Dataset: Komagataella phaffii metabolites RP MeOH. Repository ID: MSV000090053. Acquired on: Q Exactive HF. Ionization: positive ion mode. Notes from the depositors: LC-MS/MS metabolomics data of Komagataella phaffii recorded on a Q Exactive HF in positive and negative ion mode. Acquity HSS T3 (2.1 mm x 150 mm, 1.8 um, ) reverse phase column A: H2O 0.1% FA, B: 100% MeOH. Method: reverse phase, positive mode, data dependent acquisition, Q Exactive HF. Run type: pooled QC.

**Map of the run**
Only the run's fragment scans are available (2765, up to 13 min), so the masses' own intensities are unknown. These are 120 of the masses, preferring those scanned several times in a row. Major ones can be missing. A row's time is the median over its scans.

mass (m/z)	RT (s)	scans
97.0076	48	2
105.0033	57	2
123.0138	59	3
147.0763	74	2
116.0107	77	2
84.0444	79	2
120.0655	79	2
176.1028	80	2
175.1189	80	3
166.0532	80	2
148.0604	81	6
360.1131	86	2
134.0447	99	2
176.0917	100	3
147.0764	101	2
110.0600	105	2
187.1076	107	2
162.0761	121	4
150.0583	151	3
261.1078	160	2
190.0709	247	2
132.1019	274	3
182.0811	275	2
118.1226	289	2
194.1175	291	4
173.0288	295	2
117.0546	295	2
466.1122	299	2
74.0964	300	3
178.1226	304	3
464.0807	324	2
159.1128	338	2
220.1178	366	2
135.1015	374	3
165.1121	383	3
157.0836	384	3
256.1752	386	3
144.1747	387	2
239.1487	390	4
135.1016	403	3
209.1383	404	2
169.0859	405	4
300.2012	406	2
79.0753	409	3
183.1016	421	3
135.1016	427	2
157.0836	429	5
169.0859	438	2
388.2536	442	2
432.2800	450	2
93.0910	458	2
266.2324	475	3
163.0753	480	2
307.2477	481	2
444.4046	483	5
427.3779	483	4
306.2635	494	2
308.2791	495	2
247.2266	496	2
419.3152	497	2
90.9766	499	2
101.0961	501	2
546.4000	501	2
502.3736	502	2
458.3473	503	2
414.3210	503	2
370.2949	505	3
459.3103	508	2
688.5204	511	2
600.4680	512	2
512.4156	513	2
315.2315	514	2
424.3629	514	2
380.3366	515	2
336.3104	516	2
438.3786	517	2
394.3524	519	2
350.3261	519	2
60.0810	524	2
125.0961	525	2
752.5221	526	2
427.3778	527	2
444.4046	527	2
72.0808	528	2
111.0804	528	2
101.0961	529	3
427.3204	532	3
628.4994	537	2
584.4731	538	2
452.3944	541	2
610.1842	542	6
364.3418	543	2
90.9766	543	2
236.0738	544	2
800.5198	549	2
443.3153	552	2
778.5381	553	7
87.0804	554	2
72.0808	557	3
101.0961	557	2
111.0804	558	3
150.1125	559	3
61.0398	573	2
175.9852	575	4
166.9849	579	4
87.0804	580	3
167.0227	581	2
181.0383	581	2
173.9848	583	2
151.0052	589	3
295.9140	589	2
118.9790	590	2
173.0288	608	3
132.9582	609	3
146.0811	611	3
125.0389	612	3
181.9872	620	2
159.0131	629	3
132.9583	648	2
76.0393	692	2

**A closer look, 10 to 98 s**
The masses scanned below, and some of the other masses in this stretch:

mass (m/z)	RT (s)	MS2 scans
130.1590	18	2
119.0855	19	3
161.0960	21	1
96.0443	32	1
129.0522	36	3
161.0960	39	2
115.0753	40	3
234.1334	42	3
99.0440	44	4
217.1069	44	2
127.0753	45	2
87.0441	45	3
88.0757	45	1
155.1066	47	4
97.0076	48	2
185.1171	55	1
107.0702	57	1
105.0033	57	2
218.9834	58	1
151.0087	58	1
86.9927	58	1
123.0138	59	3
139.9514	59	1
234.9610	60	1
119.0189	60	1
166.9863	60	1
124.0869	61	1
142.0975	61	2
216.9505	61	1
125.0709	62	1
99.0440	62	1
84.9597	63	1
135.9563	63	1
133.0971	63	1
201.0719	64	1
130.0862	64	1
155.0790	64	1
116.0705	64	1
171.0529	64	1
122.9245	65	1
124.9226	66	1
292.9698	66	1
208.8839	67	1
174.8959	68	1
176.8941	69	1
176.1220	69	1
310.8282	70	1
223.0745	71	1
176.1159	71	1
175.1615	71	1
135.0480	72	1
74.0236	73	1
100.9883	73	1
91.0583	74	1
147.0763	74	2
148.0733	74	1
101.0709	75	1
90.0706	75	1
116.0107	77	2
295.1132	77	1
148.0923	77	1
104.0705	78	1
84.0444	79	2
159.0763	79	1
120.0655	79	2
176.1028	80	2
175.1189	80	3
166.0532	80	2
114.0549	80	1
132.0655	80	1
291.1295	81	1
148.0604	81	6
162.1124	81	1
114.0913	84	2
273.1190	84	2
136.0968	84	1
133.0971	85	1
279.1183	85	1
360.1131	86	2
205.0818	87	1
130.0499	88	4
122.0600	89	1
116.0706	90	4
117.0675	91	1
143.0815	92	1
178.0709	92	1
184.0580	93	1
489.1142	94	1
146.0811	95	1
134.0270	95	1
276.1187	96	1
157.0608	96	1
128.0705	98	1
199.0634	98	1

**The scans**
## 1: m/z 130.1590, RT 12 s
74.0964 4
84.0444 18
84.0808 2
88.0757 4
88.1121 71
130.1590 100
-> Composition C8H20N+; not identified further. Likely class: Organonitrogen compounds. A better scan would help confirm this.
Peak assignments:
- 130.1590 C8H20N+ (precursor)
- 88.1121 C5H14N+
- 74.0964 C4H12N+

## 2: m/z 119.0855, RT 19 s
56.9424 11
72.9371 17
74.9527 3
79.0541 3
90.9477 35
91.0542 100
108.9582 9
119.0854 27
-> Losses from the precursor: C2H4 to 91.0542. Fragments with one fitting formula: 91.0542 C7H7+.

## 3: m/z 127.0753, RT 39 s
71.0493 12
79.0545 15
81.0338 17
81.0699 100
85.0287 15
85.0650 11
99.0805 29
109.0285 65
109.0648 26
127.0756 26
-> Likely formula C7H10O2 ([M+H]+, ion C7H11O2+).
Chance of each structure for C7H10O2 [M+H]+:
- 2-oxohept-3-enal, CCCC=CC(=O)C=O 0.04
- 5-propylfuran-3-one, CCCC1=CC(=O)CO1 0.04
- 2-propylbut-2-enedial, CCCC(C=O)=CC=O 0.04
- 4-oxohept-2-enal, CCCC(=O)C=CC=O 0.04
- not listed 0.84
Peak assignments:
- 127.0756 C7H11O2+ (precursor)
- 109.0648 C7H9O+
- 99.0805 C6H11O+
- 85.0650 C5H9O+
- 85.0287 C4H5O2+
- 81.0699 C6H9+
- 81.0338 C5H5O+
- 79.0545 C6H7+
- 71.0493 C4H7O+

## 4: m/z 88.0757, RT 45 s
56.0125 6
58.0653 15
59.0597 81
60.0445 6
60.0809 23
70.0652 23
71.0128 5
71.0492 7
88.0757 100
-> Likely formula C4H9NO ([M+H]+, ion C4H10NO+).

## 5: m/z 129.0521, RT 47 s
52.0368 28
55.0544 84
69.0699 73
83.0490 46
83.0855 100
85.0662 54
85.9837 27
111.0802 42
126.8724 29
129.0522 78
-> Ion formula probably C4H10NaO3+.

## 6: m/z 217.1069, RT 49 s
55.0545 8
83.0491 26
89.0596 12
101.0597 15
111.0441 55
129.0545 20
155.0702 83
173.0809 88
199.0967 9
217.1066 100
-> Composition C10H17O5+; not identified further.
Peak assignments:
- 217.1066 C10H17O5+ (precursor)
- 199.0967 C10H15O4+
- 173.0809 C8H13O4+
- 155.0702 C8H11O3+
- 129.0545 C6H9O3+
- 111.0441 C6H7O2+
- 101.0597 C5H9O2+
- 89.0596 C4H9O2+
- 83.0491 C5H7O+
- 55.0545 C4H7+

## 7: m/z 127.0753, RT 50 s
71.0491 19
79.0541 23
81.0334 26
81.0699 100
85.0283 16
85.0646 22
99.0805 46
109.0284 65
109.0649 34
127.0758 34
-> Likely formula C7H10O2 ([M+H]+, ion C7H11O2+).
Chance of each structure for C7H10O2 [M+H]+:
- CC1CC(C)C(=O)C1=O 0.07
- 2-oxohept-3-enal, CCCC=CC(=O)C=O 0.07
- 4-propyl-2H-furan-5-one, CCCC1=CCOC1=O 0.06
- 6-hydroxy-2-methylhexa-2,4-dienal, CC(C=O)=CC=CCO 0.04
- not listed 0.76
Peak assignments:
- 127.0758 C7H11O2+ (precursor)
- 109.0649 C7H9O+
- 99.0805 C6H11O+
- 85.0646 C5H9O+
- 85.0283 C4H5O2+
- 81.0699 C6H9+
- 81.0334 C5H5O+
- 79.0541 C6H7+
- 71.0491 C4H7O+

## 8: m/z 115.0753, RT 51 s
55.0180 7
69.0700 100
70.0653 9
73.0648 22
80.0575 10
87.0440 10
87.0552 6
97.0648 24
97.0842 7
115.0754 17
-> Likely formula C6H10O2 ([M+H]+, ion C6H11O2+).
Chance of each structure for C6H10O2 [M+H]+:
- Caprolactone, O=C1CCCCCO1 0.16
- 3-hexenoic acid, CCC=CCC(=O)O 0.10
- 5-Hexanolide, CC1CCCC(=O)O1 0.08
- not listed 0.66
Peak assignments:
- 115.0754 C6H11O2+ (precursor)
- 97.0648 C6H9O+
- 87.0440 C4H7O2+
- 73.0648 C4H9O+
- 69.0700 C5H9+
- 55.0180 C3H3O+

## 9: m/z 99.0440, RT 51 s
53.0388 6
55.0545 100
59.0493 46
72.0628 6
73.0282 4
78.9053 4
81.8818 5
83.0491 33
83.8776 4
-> Composition C5H7O2+; not identified further.
Peak assignments:
- 73.0282 C3H5O2+
- 55.0545 C4H7+
- 53.0388 C4H5+

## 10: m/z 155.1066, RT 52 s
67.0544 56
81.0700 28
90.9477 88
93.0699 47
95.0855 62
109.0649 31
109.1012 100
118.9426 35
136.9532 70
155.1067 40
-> Likely formula C9H14O2 ([M+H]+, ion C9H15O2+).
Peak assignments:
- 155.1067 C9H15O2+ (precursor)
- 109.1012 C8H13+
- 109.0649 C7H9O+
- 95.0855 C7H11+
- 93.0699 C7H9+
- 81.0700 C6H9+
- 67.0544 C5H7+

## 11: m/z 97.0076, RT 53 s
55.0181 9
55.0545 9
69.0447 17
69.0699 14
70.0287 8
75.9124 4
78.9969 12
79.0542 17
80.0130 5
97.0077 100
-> Losses from the precursor: H2O to 78.9969.

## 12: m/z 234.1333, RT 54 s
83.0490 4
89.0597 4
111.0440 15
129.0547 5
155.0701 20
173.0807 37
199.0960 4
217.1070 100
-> Composition C10H20NO5+; not identified further.
Peak assignments:
- 217.1070 C10H17O5+
- 173.0807 C8H13O4+
- 155.0701 C8H11O3+
- 129.0547 C6H9O3+
- 111.0440 C6H7O2+

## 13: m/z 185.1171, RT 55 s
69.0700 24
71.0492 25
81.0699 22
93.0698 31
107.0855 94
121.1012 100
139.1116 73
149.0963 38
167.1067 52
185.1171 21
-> Composition C10H17O3+; not identified further.
Peak assignments:
- 185.1171 C10H17O3+ (precursor)
- 167.1067 C10H15O2+
- 149.0963 C10H13O+
- 139.1116 C9H15O+
- 121.1012 C9H13+
- 107.0855 C8H11+
- 93.0698 C7H9+
- 81.0699 C6H9+
- 71.0492 C4H7O+
- 69.0700 C5H9+

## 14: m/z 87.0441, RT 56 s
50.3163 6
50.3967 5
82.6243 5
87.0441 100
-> Ion formula probably C4H7O2+. A better scan would help confirm this.

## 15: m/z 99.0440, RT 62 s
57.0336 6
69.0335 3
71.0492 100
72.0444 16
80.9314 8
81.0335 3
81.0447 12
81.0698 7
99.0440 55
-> Composition C5H7O2+; not identified further.
Peak assignments:
- 99.0440 C5H7O2+ (precursor)
- 71.0492 C4H7O+
- 57.0336 C3H5O+

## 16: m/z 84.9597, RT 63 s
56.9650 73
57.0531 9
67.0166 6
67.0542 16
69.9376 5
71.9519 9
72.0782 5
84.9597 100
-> Losses from the precursor: CO to 56.9650.

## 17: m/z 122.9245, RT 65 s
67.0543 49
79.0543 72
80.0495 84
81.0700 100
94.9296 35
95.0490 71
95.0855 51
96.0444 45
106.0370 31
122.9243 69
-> Losses from the precursor: CO to 94.9296.

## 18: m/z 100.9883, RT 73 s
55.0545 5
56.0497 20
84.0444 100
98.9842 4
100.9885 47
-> Unassigned.

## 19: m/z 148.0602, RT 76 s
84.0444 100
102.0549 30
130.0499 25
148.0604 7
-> [M+H]+, C5H9NO4, C(CC(=O)O)C(N)C(=O)O, glutamic acid [level 2].
Peak assignments:
- 148.0604 C5H10NO4+ (precursor)
- 130.0499 C5H8NO3+
- 102.0549 C4H8NO2+
- 84.0444 C4H6NO+

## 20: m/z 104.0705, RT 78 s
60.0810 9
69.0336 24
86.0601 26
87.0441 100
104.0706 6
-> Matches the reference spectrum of gamma-Aminobutyric acid. Formula C4H9NO2, ion [M+H]+, structure C(CCN)C(=O)O. Ambiguous: 3-aminoisobutanoic acid (CC(CN)C(=O)O) fits too.
Peak assignments:
- 104.0706 C4H10NO2+ (precursor)
- 87.0441 C4H7O2+
- 86.0601 C4H8NO+
- 69.0336 C4H5O+
- 60.0810 C3H10N+

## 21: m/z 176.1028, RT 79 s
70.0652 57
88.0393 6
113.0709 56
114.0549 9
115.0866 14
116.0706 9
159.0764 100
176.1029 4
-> Level 2: Citrulline | C6H13N3O3 | [M+H]+ | OC(=O)C(N)CCCNC(N)=O Isomers are not excluded. (Organic acids and derivatives / Carboxylic acids and derivatives).
Peak assignments:
- 176.1029 C6H14N3O3+ (precursor)
- 159.0764 C6H11N2O3+
- 116.0706 C5H10NO2+ from *CCCC(N)C(=O)O
- 115.0866 C5H11N2O+
- 114.0549 C5H8NO2+
- 113.0709 C5H9N2O+
- 70.0652 C4H8N+

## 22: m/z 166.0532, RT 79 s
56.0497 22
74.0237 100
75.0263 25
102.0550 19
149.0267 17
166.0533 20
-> Methionine sulfoxide, C5H11NO3S, [M+H]+, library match (level 2). SMILES CS(=O)CCC(N)C(=O)O.
Peak assignments:
- 166.0533 C5H12NO3S+ (precursor)
- 149.0267 C5H9O3S+
- 102.0550 C4H8NO2+ from *CCC(N)C(=O)O
- 74.0237 C2H4NO2+
- 56.0497 C3H6N+

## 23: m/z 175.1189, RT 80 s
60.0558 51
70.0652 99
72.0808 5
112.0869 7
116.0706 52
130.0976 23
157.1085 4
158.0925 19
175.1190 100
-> Level 2: Arginine | C6H14N4O2 | [M+H]+ | N=C(N)NCCCC(N)C(=O)O Regioisomers cannot be ruled out by MS2.
Peak assignments:
- 175.1190 C6H15N4O2+ (precursor)
- 158.0925 C6H12N3O2+
- 157.1085 C6H13N4O+
- 130.0976 C5H12N3O+
- 116.0706 C5H10NO2+ from *CCCC(N)C(=O)O
- 112.0869 C5H10N3+
- 72.0808 C4H10N+
- 70.0652 C4H8N+

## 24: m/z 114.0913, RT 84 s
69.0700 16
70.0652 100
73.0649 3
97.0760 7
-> Likely formula C6H11NO ([M+H]+, ion C6H12NO+).
Chance of each structure for C6H11NO [M+H]+:
- 2,4,5-trimethyl-2,5-dihydro-1,3-oxazole, CC1=NC(C)OC1C 0.31
- not listed 0.69
Peak assignments:
- 70.0652 C4H8N+
- 69.0700 C5H9+

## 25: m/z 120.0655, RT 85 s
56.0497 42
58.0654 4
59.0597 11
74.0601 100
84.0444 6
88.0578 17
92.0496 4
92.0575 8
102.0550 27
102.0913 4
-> [M+H]+ of threonine (C4H9NO3); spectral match. CC(O)C(N)C(=O)O The spectrum does not separate it from N-Methylserine (CNC(CO)C(=O)O). (Organic acids and derivatives / Carboxylic acids and derivatives).
Peak assignments:
- 102.0550 C4H8NO2+
- 84.0444 C4H6NO+
- 74.0601 C3H8NO+
- 58.0654 C3H8N+
- 56.0497 C3H6N+

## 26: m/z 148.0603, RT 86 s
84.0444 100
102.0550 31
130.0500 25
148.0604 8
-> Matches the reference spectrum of glutamic acid. Formula C5H9NO4, ion [M+H]+, structure NC(CCC(=O)O)C(=O)O. Isomers are not excluded.
Peak assignments:
- 148.0604 C5H10NO4+ (precursor)
- 130.0500 C5H8NO3+
- 102.0550 C4H8NO2+
- 84.0444 C4H6NO+

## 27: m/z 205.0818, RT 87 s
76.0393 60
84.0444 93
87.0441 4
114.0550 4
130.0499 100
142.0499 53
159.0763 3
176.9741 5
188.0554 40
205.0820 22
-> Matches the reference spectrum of Glutamylglycine. Formula C7H12N2O5, ion [M+H]+, structure NC(CCC(=O)NCC(=O)O)C(=O)O. Isomers are not excluded.
Peak assignments:
- 205.0820 C7H13N2O5+ (precursor)
- 188.0554 C7H10NO5+
- 159.0763 C6H11N2O3+
- 142.0499 C6H8NO3+
- 130.0499 C5H8NO3+
- 114.0550 C5H8NO2+
- 84.0444 C4H6NO+
- 76.0393 C2H6NO2+

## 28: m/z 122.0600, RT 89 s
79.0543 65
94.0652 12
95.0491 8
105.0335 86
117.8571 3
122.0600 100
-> Composition C7H8NO+; not identified further. Likely class: Benzene and substituted derivatives.
Peak assignments:
- 122.0600 C7H8NO+ (precursor)
- 105.0335 C7H5O+
- 95.0491 C6H7O+
- 94.0652 C6H8N+
- 79.0543 C6H7+

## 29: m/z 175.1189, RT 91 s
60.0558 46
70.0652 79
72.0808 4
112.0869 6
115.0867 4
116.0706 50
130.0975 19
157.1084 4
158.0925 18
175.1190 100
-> Arginine, C6H14N4O2, [M+H]+, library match (level 2). SMILES N=C(N)NCCCC(N)C(=O)O.
Peak assignments:
- 175.1190 C6H15N4O2+ (precursor)
- 158.0925 C6H12N3O2+
- 157.1084 C6H13N4O+
- 130.0975 C5H12N3O+
- 116.0706 C5H10NO2+ from *CCCC(N)C(=O)O
- 115.0867 C5H11N2O+
- 112.0869 C5H10N3+
- 72.0808 C4H10N+
- 70.0652 C4H8N+

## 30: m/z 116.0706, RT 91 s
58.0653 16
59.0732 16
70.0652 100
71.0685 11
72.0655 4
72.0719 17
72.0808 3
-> Composition C5H10NO2+; not identified further. Likely class: Carboxylic acids and derivatives. May be an in-source fragment.
Peak assignments:
- 70.0652 C4H8N+
- 58.0653 C3H8N+

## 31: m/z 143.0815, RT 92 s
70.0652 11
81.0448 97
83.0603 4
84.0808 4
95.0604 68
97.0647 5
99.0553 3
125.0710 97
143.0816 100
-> Likely formula C6H10N2O2 ([M+H]+, ion C6H11N2O2+).
Peak assignments:
- 143.0816 C6H11N2O2+ (precursor)
- 125.0710 C6H9N2O+
- 95.0604 C5H7N2+
- 84.0808 C5H10N+
- 81.0448 C4H5N2+
- 70.0652 C4H8N+

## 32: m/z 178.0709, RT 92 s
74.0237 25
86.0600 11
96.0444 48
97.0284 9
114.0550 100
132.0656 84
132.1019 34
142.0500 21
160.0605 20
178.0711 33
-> Composition C6H12NO5+; not identified further. Likely class: Carboxylic acids and derivatives.
Peak assignments:
- 178.0711 C6H12NO5+ (precursor)
- 160.0605 C6H10NO4+
- 142.0500 C6H8NO3+
- 132.0656 C5H10NO3+
- 114.0550 C5H8NO2+
- 97.0284 C5H5O2+
- 96.0444 C5H6NO+
- 86.0600 C4H8NO+
- 74.0237 C2H4NO2+

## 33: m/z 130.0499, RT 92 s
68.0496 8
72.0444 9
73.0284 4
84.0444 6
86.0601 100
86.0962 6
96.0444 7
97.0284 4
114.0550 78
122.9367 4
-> Composition C5H8NO3+; not identified further.
Peak assignments:
- 86.0601 C4H8NO+
- 84.0444 C4H6NO+
- 73.0284 C3H5O2+
- 72.0444 C3H6NO+
- 68.0496 C4H6N+

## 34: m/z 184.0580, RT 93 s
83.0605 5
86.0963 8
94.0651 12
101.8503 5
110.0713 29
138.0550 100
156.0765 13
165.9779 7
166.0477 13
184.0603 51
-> Losses from the precursor: H2O to 166.0477. Fragments with one fitting formula: 110.0713 C5H8N3+.

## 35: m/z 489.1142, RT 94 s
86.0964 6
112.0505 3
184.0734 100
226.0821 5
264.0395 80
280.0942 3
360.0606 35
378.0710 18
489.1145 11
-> [M]+, C14H27N4O11P2, C[N+](C)(C)CCOP(=O)(O)OP(=O)(O)OCC1OC(n2ccc(N)nc2=O)C(O)C1O, Citicoline [level 2].
Peak assignments:
- 489.1145 C14H27N4O11P2+ (precursor)
- 360.0606 C10H20NO9P2+
- 280.0942 C10H19NO6P+
- 226.0821 C9H12N3O4+ from *CC1OC(n2ccc(N)nc2=O)C(O)C1O
- 184.0734 C5H15NO4P+ phosphocholine head group
- 112.0505 C4H6N3O+ from *n1ccc(N)nc1=O
- 86.0964 C5H12N+

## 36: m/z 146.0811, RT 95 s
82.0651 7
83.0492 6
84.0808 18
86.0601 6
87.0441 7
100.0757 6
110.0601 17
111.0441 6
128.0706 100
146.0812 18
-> Likely formula C6H11NO3 ([M+H]+, ion C6H12NO3+).
Peak assignments:
- 146.0812 C6H12NO3+ (precursor)
- 128.0706 C6H10NO2+
- 111.0441 C6H7O2+
- 110.0601 C6H8NO+
- 100.0757 C5H10NO+
- 87.0441 C4H7O2+
- 86.0601 C4H8NO+
- 84.0808 C5H10N+
- 83.0492 C5H7O+
- 82.0651 C5H8N+

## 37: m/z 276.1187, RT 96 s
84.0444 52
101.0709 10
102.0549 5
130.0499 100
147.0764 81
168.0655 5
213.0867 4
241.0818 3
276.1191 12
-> Composition C10H18N3O6+; not identified further. Likely class: Carboxylic acids and derivatives.
Peak assignments:
- 276.1191 C10H18N3O6+ (precursor)
- 213.0867 C9H13N2O4+
- 168.0655 C8H10NO3+
- 147.0764 C5H11N2O3+
- 130.0499 C5H8NO3+
- 102.0549 C4H8NO2+
- 101.0709 C4H9N2O+
- 84.0444 C4H6NO+

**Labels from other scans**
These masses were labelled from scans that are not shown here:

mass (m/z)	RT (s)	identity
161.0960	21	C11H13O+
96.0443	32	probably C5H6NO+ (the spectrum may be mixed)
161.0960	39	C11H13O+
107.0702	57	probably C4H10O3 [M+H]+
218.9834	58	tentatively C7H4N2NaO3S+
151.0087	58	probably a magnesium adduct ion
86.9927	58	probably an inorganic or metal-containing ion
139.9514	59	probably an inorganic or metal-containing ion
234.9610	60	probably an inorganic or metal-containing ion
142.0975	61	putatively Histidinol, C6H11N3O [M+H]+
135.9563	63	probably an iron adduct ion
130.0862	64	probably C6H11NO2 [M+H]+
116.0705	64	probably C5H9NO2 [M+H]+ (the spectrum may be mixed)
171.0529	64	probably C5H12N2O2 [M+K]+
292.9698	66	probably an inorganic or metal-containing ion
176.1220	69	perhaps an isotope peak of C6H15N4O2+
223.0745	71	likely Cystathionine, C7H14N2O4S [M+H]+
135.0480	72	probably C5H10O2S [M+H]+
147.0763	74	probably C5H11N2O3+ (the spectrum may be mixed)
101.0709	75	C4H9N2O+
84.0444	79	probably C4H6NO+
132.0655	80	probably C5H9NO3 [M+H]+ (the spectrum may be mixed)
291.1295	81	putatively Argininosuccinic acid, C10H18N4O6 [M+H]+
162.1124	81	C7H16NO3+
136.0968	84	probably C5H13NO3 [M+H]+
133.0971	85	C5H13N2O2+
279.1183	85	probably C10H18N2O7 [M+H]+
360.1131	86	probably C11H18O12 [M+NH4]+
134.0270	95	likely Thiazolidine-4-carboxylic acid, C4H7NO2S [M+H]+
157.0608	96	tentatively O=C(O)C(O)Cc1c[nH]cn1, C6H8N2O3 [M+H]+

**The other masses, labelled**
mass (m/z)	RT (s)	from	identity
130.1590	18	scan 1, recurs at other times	probably C8H20N+ (perhaps background, or a peak's tail)
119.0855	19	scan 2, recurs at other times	not assigned (perhaps background, or a peak's tail)
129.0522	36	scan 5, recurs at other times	tentatively C4H10NaO3+ (perhaps background, or a peak's tail)
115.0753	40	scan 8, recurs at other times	probably C6H10O2 [M+H]+ (perhaps background, or a peak's tail)
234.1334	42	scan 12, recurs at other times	C10H20NO5+ (perhaps background, or a peak's tail)
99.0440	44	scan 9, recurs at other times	C5H7O2+ (perhaps background, or a peak's tail)
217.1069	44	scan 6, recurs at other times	C10H17O5+ (perhaps background, or a peak's tail)
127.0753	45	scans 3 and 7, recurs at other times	probably C7H10O2 [M+H]+ (perhaps background, or a peak's tail)
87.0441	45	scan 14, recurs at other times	tentatively C4H7O2+ (perhaps background, or a peak's tail)
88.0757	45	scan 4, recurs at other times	probably C4H9NO [M+H]+ (perhaps background, or a peak's tail)
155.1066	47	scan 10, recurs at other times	probably C9H14O2 [M+H]+ (perhaps background, or a peak's tail)
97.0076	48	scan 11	not assigned
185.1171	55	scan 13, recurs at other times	C10H17O3+ (perhaps background, or a peak's tail)
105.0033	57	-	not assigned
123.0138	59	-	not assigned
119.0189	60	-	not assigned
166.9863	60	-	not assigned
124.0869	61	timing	probably [M+H-H2O]+ of the molecule that gives 142.0975 (putatively Histidinol)
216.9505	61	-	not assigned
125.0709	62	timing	probably [M+H-NH3]+ of the molecule that gives 142.0975 (putatively Histidinol)
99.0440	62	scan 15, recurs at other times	C5H7O2+ (perhaps background, or a peak's tail)
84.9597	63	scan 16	not assigned
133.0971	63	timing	probably [M+NH4]+ of the molecule that gives 116.0705 (C5H9NO2)
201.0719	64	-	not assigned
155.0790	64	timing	probably [M+Na]+ of the molecule that gives 171.0529 (C5H12N2O2)
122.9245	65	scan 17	not assigned
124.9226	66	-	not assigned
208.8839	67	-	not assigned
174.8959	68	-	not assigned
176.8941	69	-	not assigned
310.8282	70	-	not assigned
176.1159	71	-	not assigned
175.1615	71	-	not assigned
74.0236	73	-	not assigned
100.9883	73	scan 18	not assigned
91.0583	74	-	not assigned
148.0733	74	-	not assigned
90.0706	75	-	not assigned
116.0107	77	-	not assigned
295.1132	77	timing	probably [2M+H]+ of the molecule that gives 148.0604 (putatively glutamic acid)
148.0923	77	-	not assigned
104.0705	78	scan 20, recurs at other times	putatively gamma-Aminobutyric acid or an isomer, C4H9NO2 [M+H]+ (perhaps background, or a peak's tail)
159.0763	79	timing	probably [M+H-NH3]+ of the molecule that gives 176.1028 (putatively Citrulline)
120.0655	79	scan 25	putatively threonine or an isomer, C4H9NO3 [M+H]+
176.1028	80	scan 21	putatively Citrulline, C6H13N3O3 [M+H]+
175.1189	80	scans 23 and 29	putatively Arginine, C6H14N4O2 [M+H]+
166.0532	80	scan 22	putatively Methionine sulfoxide, C5H11NO3S [M+H]+
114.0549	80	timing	probably [M+H-H2O]+ of the molecule that gives 132.0655 (C5H9NO3)
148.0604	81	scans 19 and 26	putatively glutamic acid, C5H9NO4 [M+H]+
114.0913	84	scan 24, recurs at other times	probably C6H11NO [M+H]+ (perhaps background, or a peak's tail)
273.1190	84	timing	probably [M+H-H2O]+ of the molecule that gives 291.1295 (putatively Argininosuccinic acid)
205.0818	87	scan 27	putatively Glutamylglycine, C7H12N2O5 [M+H]+
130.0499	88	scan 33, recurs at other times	C5H8NO3+ (perhaps background, or a peak's tail)
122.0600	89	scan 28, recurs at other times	C7H8NO+ (perhaps background, or a peak's tail)
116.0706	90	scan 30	C5H10NO2+
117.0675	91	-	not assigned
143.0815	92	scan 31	probably C6H10N2O2 [M+H]+
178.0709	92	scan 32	C6H12NO5+
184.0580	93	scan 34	not assigned
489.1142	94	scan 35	putatively Citicoline, C14H27N4O11P2 [M]+
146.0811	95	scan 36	probably C6H11NO3 [M+H]+
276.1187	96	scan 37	C10H18N3O6+
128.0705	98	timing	probably [M+H-H2O]+ of the molecule that gives 146.0811 (C6H11NO3)
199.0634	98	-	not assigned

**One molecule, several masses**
- At 61 s, 3 masses probably come from one molecule, putatively Histidinol (C6H11N3O): 142.0975 [M+H]+, 124.0869 [M+H-H2O]+ and 125.0709 [M+H-NH3]+.
- At 64 s, 2 masses probably come from one molecule, C5H9NO2: 116.0705 [M+H]+ and 133.0971 [M+NH4]+.
- At 64 s, 2 masses probably come from one molecule, C5H12N2O2: 171.0529 [M+K]+ and 155.0790 [M+Na]+.
- At 80 s, 2 masses probably come from one molecule, putatively Citrulline (C6H13N3O3): 176.1028 [M+H]+ and 159.0763 [M+H-NH3]+.
- At 80 s, 2 masses probably come from one molecule, C5H9NO3: 132.0655 [M+H]+ and 114.0549 [M+H-H2O]+.
- At 81 s, 2 masses probably come from one molecule, putatively Argininosuccinic acid (C10H18N4O6): 291.1295 [M+H]+ and 273.1190 [M+H-H2O]+.
- At 81 s, 2 masses probably come from one molecule, putatively glutamic acid (C5H9NO4): 148.0604 [M+H]+ and 295.1132 [2M+H]+.
- At 95 s, 2 masses probably come from one molecule, C6H11NO3: 146.0811 [M+H]+ and 128.0705 [M+H-H2O]+.